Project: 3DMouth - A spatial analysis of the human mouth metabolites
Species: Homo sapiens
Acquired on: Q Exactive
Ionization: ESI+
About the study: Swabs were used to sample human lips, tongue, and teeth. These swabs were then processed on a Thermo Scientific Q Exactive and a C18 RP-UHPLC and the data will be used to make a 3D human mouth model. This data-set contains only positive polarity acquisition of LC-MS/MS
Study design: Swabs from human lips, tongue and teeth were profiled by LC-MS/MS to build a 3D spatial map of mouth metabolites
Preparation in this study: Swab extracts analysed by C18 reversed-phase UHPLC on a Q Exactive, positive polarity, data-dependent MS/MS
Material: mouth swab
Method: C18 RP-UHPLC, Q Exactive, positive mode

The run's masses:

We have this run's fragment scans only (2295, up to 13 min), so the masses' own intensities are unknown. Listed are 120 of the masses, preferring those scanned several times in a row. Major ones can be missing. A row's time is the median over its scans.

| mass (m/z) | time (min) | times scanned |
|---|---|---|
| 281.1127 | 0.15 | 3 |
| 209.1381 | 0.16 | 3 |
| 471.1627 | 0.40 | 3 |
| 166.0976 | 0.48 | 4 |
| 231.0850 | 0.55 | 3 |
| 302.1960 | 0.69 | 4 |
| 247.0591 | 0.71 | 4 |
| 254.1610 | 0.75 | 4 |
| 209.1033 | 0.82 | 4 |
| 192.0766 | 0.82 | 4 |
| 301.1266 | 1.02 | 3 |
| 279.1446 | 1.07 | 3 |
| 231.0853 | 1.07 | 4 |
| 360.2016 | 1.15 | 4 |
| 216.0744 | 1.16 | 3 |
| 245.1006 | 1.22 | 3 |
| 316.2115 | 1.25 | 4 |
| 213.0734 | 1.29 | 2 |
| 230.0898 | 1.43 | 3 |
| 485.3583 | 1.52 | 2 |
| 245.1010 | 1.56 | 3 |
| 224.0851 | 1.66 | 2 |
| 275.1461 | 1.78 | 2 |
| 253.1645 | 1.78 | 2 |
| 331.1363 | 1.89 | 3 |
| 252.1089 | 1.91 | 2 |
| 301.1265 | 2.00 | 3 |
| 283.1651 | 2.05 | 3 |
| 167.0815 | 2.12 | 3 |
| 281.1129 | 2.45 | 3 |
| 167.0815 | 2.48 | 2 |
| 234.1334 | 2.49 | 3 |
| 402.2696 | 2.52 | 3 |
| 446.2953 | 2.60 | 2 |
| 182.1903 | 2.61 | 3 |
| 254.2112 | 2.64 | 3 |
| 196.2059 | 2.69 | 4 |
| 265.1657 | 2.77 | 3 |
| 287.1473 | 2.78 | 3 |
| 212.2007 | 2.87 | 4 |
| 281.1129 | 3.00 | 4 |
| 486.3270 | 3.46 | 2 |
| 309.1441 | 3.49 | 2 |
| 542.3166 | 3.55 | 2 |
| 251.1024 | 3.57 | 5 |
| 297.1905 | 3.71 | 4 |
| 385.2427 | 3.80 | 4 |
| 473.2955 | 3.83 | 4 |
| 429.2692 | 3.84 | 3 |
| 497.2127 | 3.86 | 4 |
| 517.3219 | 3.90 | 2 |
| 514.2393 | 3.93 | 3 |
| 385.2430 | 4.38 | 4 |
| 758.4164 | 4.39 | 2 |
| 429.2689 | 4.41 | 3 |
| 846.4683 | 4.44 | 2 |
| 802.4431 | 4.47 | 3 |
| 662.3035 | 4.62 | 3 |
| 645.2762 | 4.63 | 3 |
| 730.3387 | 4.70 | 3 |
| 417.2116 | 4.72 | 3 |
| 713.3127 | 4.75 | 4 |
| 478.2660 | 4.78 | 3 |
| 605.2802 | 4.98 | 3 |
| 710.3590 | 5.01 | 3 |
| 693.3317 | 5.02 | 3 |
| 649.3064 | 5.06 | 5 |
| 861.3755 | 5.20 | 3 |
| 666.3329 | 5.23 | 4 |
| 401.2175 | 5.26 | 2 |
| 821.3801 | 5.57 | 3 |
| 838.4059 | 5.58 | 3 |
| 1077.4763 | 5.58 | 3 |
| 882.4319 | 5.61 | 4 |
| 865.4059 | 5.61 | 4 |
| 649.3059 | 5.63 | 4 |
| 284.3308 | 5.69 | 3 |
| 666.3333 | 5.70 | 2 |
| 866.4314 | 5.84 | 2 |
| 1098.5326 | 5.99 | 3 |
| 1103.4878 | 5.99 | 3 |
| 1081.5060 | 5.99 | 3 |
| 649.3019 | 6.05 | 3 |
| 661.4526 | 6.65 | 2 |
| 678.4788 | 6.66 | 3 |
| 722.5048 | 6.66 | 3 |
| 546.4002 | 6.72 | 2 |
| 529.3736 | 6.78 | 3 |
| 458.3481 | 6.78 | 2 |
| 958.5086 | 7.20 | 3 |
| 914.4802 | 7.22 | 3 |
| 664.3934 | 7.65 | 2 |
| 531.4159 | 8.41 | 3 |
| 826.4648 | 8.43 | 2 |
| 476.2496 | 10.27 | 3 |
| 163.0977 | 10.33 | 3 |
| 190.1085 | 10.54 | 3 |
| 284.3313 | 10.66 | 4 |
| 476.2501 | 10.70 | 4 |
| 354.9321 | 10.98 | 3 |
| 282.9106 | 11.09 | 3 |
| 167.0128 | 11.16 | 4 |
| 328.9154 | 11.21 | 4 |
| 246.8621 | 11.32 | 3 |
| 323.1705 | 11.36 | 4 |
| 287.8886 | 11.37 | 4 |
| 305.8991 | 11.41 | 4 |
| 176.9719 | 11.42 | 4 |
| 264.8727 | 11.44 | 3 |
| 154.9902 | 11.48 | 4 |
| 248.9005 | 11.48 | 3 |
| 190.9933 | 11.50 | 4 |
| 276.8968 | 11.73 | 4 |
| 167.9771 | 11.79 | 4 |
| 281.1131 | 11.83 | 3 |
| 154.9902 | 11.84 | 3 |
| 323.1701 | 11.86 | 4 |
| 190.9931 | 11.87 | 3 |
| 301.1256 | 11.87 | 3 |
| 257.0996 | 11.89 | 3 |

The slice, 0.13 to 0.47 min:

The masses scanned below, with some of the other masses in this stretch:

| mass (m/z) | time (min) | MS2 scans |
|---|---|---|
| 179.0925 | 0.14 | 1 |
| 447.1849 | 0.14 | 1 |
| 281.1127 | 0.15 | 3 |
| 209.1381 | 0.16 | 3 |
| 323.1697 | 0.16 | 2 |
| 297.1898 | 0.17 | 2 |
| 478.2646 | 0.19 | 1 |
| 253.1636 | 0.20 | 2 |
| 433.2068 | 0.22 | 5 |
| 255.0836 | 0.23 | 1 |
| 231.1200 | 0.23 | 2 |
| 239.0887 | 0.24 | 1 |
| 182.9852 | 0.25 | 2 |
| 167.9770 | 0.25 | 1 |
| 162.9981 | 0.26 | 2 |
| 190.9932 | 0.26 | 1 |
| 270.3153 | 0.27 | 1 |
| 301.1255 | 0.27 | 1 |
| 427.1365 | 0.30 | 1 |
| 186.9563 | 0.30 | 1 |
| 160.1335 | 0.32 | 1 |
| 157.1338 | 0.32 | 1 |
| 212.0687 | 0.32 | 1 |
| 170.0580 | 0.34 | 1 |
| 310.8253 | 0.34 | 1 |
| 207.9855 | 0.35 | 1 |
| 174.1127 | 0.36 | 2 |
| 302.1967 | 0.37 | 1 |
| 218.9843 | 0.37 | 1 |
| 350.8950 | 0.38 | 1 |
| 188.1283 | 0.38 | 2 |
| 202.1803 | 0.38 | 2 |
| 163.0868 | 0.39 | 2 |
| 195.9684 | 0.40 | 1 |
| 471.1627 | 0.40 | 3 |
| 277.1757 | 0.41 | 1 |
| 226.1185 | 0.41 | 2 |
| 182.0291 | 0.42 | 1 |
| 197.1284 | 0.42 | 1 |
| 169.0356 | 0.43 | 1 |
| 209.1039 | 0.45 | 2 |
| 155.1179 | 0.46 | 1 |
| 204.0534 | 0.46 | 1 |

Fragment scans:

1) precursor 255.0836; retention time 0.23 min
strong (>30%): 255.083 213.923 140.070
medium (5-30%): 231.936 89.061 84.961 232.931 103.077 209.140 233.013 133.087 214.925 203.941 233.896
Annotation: Tentative composition C10H16NaO6+. Another ion of the same compound would help confirm this. Some main peaks are unassigned, so the spectrum may be mixed.

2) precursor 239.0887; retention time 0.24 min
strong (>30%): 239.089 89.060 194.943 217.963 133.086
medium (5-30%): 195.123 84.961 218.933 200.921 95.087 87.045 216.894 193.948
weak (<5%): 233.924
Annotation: Tentative composition C10H16NaO5+. Another ion of the same compound would help confirm this.

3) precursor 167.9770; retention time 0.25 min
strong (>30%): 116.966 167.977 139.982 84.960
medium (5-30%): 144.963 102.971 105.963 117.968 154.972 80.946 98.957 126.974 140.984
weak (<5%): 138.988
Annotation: Likely inorganic or metal-containing ion. (p = 0.80)

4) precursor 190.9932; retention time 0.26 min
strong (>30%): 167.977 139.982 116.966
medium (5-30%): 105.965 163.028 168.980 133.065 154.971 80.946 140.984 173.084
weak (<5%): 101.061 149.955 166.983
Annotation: Likely inorganic or metal-containing ion. (p = 0.80)

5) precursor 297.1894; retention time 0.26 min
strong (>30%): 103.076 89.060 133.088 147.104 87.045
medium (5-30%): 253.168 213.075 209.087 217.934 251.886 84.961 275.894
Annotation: Ion C13H29O7+, likely [M+H]+ of C13H28O7; structure open. (p = 0.83). Class: Organooxygen compounds. This scan alone may not settle the call.
Structure candidates for C13H28O7 [M+H]+, most likely first: hexaethylene glycol monomethyl ether, COCCOCCOCCOCCOCCOCCO, p=38% | other, p=62%
Fragment ions: 253.168 C11H25O6+ (C2H4O lost) | 147.104 C7H15O3+ (C6H14O4 lost) | 103.076 C5H11O2+ (C8H18O5 lost) | 89.060 C4H9O2+ | 87.045 C4H7O2+

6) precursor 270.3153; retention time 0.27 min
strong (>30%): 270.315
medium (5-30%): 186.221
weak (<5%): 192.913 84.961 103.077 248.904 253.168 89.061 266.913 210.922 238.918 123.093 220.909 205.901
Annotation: Tentative composition C18H40N+. This scan alone may not settle the call.

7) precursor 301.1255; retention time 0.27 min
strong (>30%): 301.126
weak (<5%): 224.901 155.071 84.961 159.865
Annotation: Tentative composition C12H22NaO7+. This scan alone may not settle the call.

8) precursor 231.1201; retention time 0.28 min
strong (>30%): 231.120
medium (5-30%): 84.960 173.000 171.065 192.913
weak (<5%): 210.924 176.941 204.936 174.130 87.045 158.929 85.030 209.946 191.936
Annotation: Tentative composition C9H20NaO5+. This scan alone may not settle the call.

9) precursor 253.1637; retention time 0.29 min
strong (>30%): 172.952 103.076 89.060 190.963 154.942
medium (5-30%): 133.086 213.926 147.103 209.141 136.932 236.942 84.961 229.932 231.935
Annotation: Tentative composition C11H25O6+.

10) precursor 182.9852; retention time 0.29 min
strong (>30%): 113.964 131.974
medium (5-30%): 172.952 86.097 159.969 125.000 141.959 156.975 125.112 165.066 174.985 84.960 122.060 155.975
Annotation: Reads as iron adduct ion (FeC5H7N2O2+). This scan alone may not settle the call. (p = 0.73)

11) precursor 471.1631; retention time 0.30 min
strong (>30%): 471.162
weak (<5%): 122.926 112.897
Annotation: Composition C20H32KO10+; not identified further. Another ion of the same compound would help confirm this.

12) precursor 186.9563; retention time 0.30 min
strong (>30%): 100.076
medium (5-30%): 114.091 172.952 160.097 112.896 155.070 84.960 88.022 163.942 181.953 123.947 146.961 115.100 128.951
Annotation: Likely inorganic or metal-containing ion. This scan alone may not settle the call. (p = 0.78)

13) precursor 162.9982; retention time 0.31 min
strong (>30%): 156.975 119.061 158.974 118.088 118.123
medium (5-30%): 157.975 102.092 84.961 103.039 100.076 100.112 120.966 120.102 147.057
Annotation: Likely inorganic or metal-containing ion. This scan alone may not settle the call. (p = 0.76)

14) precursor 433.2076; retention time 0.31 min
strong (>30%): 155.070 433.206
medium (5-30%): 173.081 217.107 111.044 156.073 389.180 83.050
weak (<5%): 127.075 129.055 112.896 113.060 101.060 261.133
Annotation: [M+H]+ of C20H32O10; best candidate, uncertain: 1,4,7,14,17,20-hexaoxacyclohexacosane-8,13,21,26-tetrone, O=C1CCCCC(=O)OCCOCCOC(=O)CCCCC(=O)OCCOCCO1. (p = 0.67). Class: Carboxylic acids and derivatives.
Structure candidates for C20H32O10 [M+H]+, most likely first: 1,4,7,14,17,20-hexaoxacyclohexacosane-8,13,21,26-tetrone, O=C1CCCCC(=O)OCCOCCOC(=O)CCCCC(=O)OCCOCCO1, p=67% | other, p=33%
Fragment ions: 433.206 C20H33O10+ (precursor) | 389.180 C18H29O9+ (C2H4O lost) | 217.107 C10H17O5+ | 173.081 C8H13O4+ | 129.055 C6H9O3+ | 127.075 C7H11O2+ | 111.044 C6H7O2+ | 83.050 C5H7O+

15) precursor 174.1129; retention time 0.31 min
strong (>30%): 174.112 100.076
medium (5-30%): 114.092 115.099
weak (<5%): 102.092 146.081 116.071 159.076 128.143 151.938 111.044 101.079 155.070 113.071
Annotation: Ion C8H16NO3+, likely [M+H]+ of C8H15NO3; structure open. (p = 0.71).
Structure candidates for C8H15NO3 [M+H]+, most likely first: CC(=O)CC(C)NC(C)C(=O)O, p=13% | other, p=87%
Fragment ions: 174.112 C8H16NO3+ (precursor) | 146.081 C6H12NO3+ (C2H4 lost) | 116.071 C5H10NO2+ (C3H6O lost) | 114.092 C6H12NO+ (C2H4O2 lost) | 102.092 C5H12NO+ (C3H4O2 lost) | 100.076 C5H10NO+ (C3H6O2 lost)

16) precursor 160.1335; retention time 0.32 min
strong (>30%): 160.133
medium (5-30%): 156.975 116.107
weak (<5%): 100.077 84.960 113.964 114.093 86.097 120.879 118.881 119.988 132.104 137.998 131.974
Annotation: Composition C8H18NO2+; not identified further.

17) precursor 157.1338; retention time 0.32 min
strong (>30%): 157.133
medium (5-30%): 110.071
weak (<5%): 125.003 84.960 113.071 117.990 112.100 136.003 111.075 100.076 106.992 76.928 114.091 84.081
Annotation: Ion C8H17N2O+, likely [M+H]+ of C8H16N2O; structure open.

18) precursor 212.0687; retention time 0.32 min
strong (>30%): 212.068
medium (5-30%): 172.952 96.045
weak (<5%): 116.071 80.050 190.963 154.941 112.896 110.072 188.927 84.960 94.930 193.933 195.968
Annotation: Comes out with scan 15, and together they fit one molecule, C8H15NO3, as [M+H]+ there and [M+K]+ here. That would make the ion C8H15KNO3+.

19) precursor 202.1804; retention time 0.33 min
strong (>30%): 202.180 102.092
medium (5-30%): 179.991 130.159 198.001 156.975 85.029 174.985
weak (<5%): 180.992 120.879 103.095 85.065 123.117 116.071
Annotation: [M+H]+ of C11H23NO2; a weak lead is 4-Hydroxy-1-(2-hydroxyethyl)-2,2,6,6-tetramethylpiperidine, CC1(C)CC(O)CC(C)(C)N1CCO or something close to it. (p = 0.57).
Structure candidates for C11H23NO2 [M+H]+, most likely first: 4-Hydroxy-1-(2-hydroxyethyl)-2,2,6,6-tetramethylpiperidine, CC1(C)CC(O)CC(C)(C)N1CCO, p=28% | other, p=72%
Fragment ions: 202.180 C11H24NO2+ (precursor) | 130.159 C8H20N+ (C3H4O2 lost) | 123.117 C9H15+ | 116.071 C5H10NO2+ (C6H14 lost) | 102.092 C5H12NO+ (C6H12O lost) | 85.065 C5H9O+ (C6H15NO lost) | 85.029 C4H5O2+

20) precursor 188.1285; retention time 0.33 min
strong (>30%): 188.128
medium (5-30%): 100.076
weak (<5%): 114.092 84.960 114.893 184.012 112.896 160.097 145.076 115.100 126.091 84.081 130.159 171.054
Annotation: Tentative composition C9H18NO3+. (p = 0.75).
Fragment ions: 188.128 C9H18NO3+ (precursor) | 160.097 C7H14NO3+ (C2H4 lost) | 126.091 C7H12NO+ (C2H6O2 lost) | 114.092 C6H12NO+ (C3H6O2 lost) | 100.076 C5H10NO+ (C4H8O2 lost) | 84.081 C5H10N+ (C4H8O3 lost)

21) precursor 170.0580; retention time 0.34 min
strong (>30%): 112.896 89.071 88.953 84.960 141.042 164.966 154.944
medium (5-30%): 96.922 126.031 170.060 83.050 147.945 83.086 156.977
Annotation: Tentative composition C9H9NNaO+. Another ion of the same compound would help confirm this. Some main peaks are unassigned, so the spectrum may be mixed.

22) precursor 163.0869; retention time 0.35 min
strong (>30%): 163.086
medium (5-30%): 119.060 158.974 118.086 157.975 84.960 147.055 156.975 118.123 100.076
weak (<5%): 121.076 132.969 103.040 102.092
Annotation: Tentative composition C9H11N2O+.

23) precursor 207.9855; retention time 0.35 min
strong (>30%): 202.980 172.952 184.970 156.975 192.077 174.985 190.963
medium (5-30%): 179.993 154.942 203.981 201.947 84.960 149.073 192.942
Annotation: Likely inorganic or metal-containing ion. (p = 0.80)

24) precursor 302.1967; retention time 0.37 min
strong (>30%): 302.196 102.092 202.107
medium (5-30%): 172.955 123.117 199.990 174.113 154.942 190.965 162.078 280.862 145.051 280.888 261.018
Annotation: Tentative composition C15H28NO5+. (p = 0.59).
Structure candidates for C15H27NO5 [M+H]+, most likely first: CCON1C(C)(C)CC(OC(=O)CCC(=O)O)CC1(C)C, p=5% | CC1(C)CC(OC(=O)CCC(=O)O)CC(C)(C)N1CCO, p=5% | other, p=90%
Fragment ions: 302.196 C15H28NO5+ (precursor) | 202.107 C9H16NO4+ (C6H12O lost) | 174.113 C8H16NO3+ (C7H12O2 lost) | 162.078 C6H12NO4+ (C9H16O lost) | 145.051 C6H9O4+ (C9H19NO lost) | 123.117 C9H15+ (C6H13NO5 lost) | 102.092 C5H12NO+

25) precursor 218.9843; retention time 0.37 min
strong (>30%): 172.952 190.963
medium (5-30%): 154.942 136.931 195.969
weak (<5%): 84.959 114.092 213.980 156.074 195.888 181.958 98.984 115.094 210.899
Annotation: Likely inorganic or metal-containing ion. (p = 0.80)

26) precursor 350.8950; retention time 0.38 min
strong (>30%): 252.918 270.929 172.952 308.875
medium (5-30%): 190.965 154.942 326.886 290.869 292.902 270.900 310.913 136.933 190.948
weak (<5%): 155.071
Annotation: Likely inorganic or metal-containing ion. (p = 0.80)

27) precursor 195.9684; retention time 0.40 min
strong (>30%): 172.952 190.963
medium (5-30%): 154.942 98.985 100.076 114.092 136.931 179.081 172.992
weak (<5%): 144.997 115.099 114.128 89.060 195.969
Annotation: Likely inorganic or metal-containing ion. (p = 0.80)

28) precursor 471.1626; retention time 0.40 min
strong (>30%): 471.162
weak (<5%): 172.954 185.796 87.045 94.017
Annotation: Tentative composition C20H32KO10+. Another ion of the same compound would help confirm this.

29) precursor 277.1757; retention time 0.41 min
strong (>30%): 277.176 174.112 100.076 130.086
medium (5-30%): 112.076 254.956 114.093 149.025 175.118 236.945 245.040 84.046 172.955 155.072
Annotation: Ion C12H25N2O5+, likely [M+H]+ of C12H24N2O5; structure open. (p = 0.89). Class: Oxazinanes.
Structure candidates for C12H24N2O5 [M+H]+, most likely first: [O-][N+]1(CCOCC[N+]2([O-])CCOCC2)CCOCC1 (in silico), p=15% | 4-[2-(2-morpholin-4-yloxyethoxy)ethoxy]morpholine, C(CON1CCOCC1)OCCON1CCOCC1, p=4% | other, p=81%
Fragment ions: 277.176 C12H25N2O5+ (precursor) | 174.112 C8H16NO3+ (C4H9NO2 lost) | 149.025 C8H5O3+ | 130.086 C6H12NO2+ (C6H13NO3 lost) | 114.093 C6H12NO+ (C6H13NO4 lost) | 112.076 C6H10NO+ (C6H15NO4 lost) | 100.076 C5H10NO+ (C7H15NO4 lost) | 84.046 C4H6NO+ (C8H19NO4 lost)

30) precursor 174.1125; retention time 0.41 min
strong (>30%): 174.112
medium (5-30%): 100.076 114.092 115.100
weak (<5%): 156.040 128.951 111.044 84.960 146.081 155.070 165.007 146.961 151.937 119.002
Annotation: Composition C8H16NO3+; not identified further. This scan alone may not settle the call. (p = 0.97).
Fragment ions: 174.112 C8H16NO3+ (precursor) | 146.081 C6H12NO3+ (C2H4 lost) | 114.092 C6H12NO+ (C2H4O2 lost) | 111.044 C6H7O2+ | 100.076 C5H10NO+ (C3H6O2 lost)

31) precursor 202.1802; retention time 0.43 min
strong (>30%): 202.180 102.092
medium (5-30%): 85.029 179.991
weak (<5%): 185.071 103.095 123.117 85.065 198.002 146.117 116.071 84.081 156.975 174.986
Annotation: Composition C11H24NO2+; not identified further. (p = 1.00).
Structure candidates for C11H23NO2 [M+H]+, most likely first: 4-Hydroxy-1-(2-hydroxyethyl)-2,2,6,6-tetramethylpiperidine, CC1(C)CC(O)CC(C)(C)N1CCO, p=11% | other, p=89%
Fragment ions: 202.180 C11H24NO2+ (precursor) | 146.117 C7H16NO2+ (C4H8 lost) | 123.117 C9H15+ | 102.092 C5H12NO+ (C6H12O lost) | 85.065 C5H9O+ (C6H15NO lost) | 85.029 C4H5O2+

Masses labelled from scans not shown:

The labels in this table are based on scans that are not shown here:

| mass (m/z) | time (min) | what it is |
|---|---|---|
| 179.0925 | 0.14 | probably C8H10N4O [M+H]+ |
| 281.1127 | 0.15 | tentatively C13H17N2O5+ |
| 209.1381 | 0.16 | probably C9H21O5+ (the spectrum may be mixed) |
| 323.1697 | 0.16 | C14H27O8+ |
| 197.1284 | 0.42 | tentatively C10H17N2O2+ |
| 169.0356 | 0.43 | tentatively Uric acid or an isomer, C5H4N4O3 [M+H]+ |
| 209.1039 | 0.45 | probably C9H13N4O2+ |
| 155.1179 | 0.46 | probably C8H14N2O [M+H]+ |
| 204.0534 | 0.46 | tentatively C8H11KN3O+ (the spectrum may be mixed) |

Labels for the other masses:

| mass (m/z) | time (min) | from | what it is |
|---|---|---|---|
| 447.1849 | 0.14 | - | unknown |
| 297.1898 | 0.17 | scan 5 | probably C13H28O7 [M+H]+ |
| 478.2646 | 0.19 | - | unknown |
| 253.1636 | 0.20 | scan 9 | tentatively C11H25O6+ |
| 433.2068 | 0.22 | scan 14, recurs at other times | tentatively 1,4,7,14,17,20-hexaoxacyclohexacosane-8,13,21,26-tetrone, C20H32O10 [M+H]+, usually a lab contaminant (perhaps background, or a peak's tail) |
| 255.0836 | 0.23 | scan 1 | tentatively C10H16NaO6+ (the spectrum may be mixed) |
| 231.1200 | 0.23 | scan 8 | tentatively C9H20NaO5+ |
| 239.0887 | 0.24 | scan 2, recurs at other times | tentatively C10H16NaO5+ (perhaps background, or a peak's tail) |
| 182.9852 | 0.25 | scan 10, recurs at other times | probably an iron adduct ion (perhaps background, or a peak's tail) |
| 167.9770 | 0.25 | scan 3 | probably an inorganic or metal-containing ion |
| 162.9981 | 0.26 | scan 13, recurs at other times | probably an inorganic or metal-containing ion (perhaps background, or a peak's tail) |
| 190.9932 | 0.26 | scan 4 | probably an inorganic or metal-containing ion |
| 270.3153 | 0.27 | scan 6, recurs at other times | tentatively C18H40N+ (perhaps background, or a peak's tail) |
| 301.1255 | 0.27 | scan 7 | tentatively C12H22NaO7+ |
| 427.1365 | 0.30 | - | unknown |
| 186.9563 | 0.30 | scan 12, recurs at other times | probably an inorganic or metal-containing ion (perhaps background, or a peak's tail) |
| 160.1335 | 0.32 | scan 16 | probably C8H18NO2+ |
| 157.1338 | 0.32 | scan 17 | probably C8H16N2O [M+H]+ |
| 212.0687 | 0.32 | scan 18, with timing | probably [M+K]+ of the molecule that gives 174.1127 (C8H15NO3) |
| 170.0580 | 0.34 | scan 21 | tentatively C9H9NNaO+ (the spectrum may be mixed) |
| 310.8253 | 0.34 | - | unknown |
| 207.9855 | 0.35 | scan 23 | probably an inorganic or metal-containing ion |
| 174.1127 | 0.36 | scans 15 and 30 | probably C8H15NO3 [M+H]+ |
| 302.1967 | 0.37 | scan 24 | tentatively C15H28NO5+ |
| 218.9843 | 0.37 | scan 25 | probably an inorganic or metal-containing ion |
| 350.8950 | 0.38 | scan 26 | probably an inorganic or metal-containing ion |
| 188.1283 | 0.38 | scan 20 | tentatively C9H18NO3+ |
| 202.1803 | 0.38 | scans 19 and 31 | tentatively 4-Hydroxy-1-(2-hydroxyethyl)-2,2,6,6-tetramethylpiperidine or an isomer, C11H23NO2 [M+H]+, usually a lab contaminant |
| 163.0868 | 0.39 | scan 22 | tentatively C9H11N2O+ |
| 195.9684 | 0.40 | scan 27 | probably an inorganic or metal-containing ion |
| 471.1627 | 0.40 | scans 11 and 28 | probably C20H32KO10+ |
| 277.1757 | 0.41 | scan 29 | probably C12H24N2O5 [M+H]+ |
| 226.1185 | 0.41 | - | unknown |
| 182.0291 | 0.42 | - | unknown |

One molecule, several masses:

- At 0.36 min, 2 masses probably come from one molecule, C8H15NO3: 174.1127 [M+H]+ and 212.0687 [M+K]+.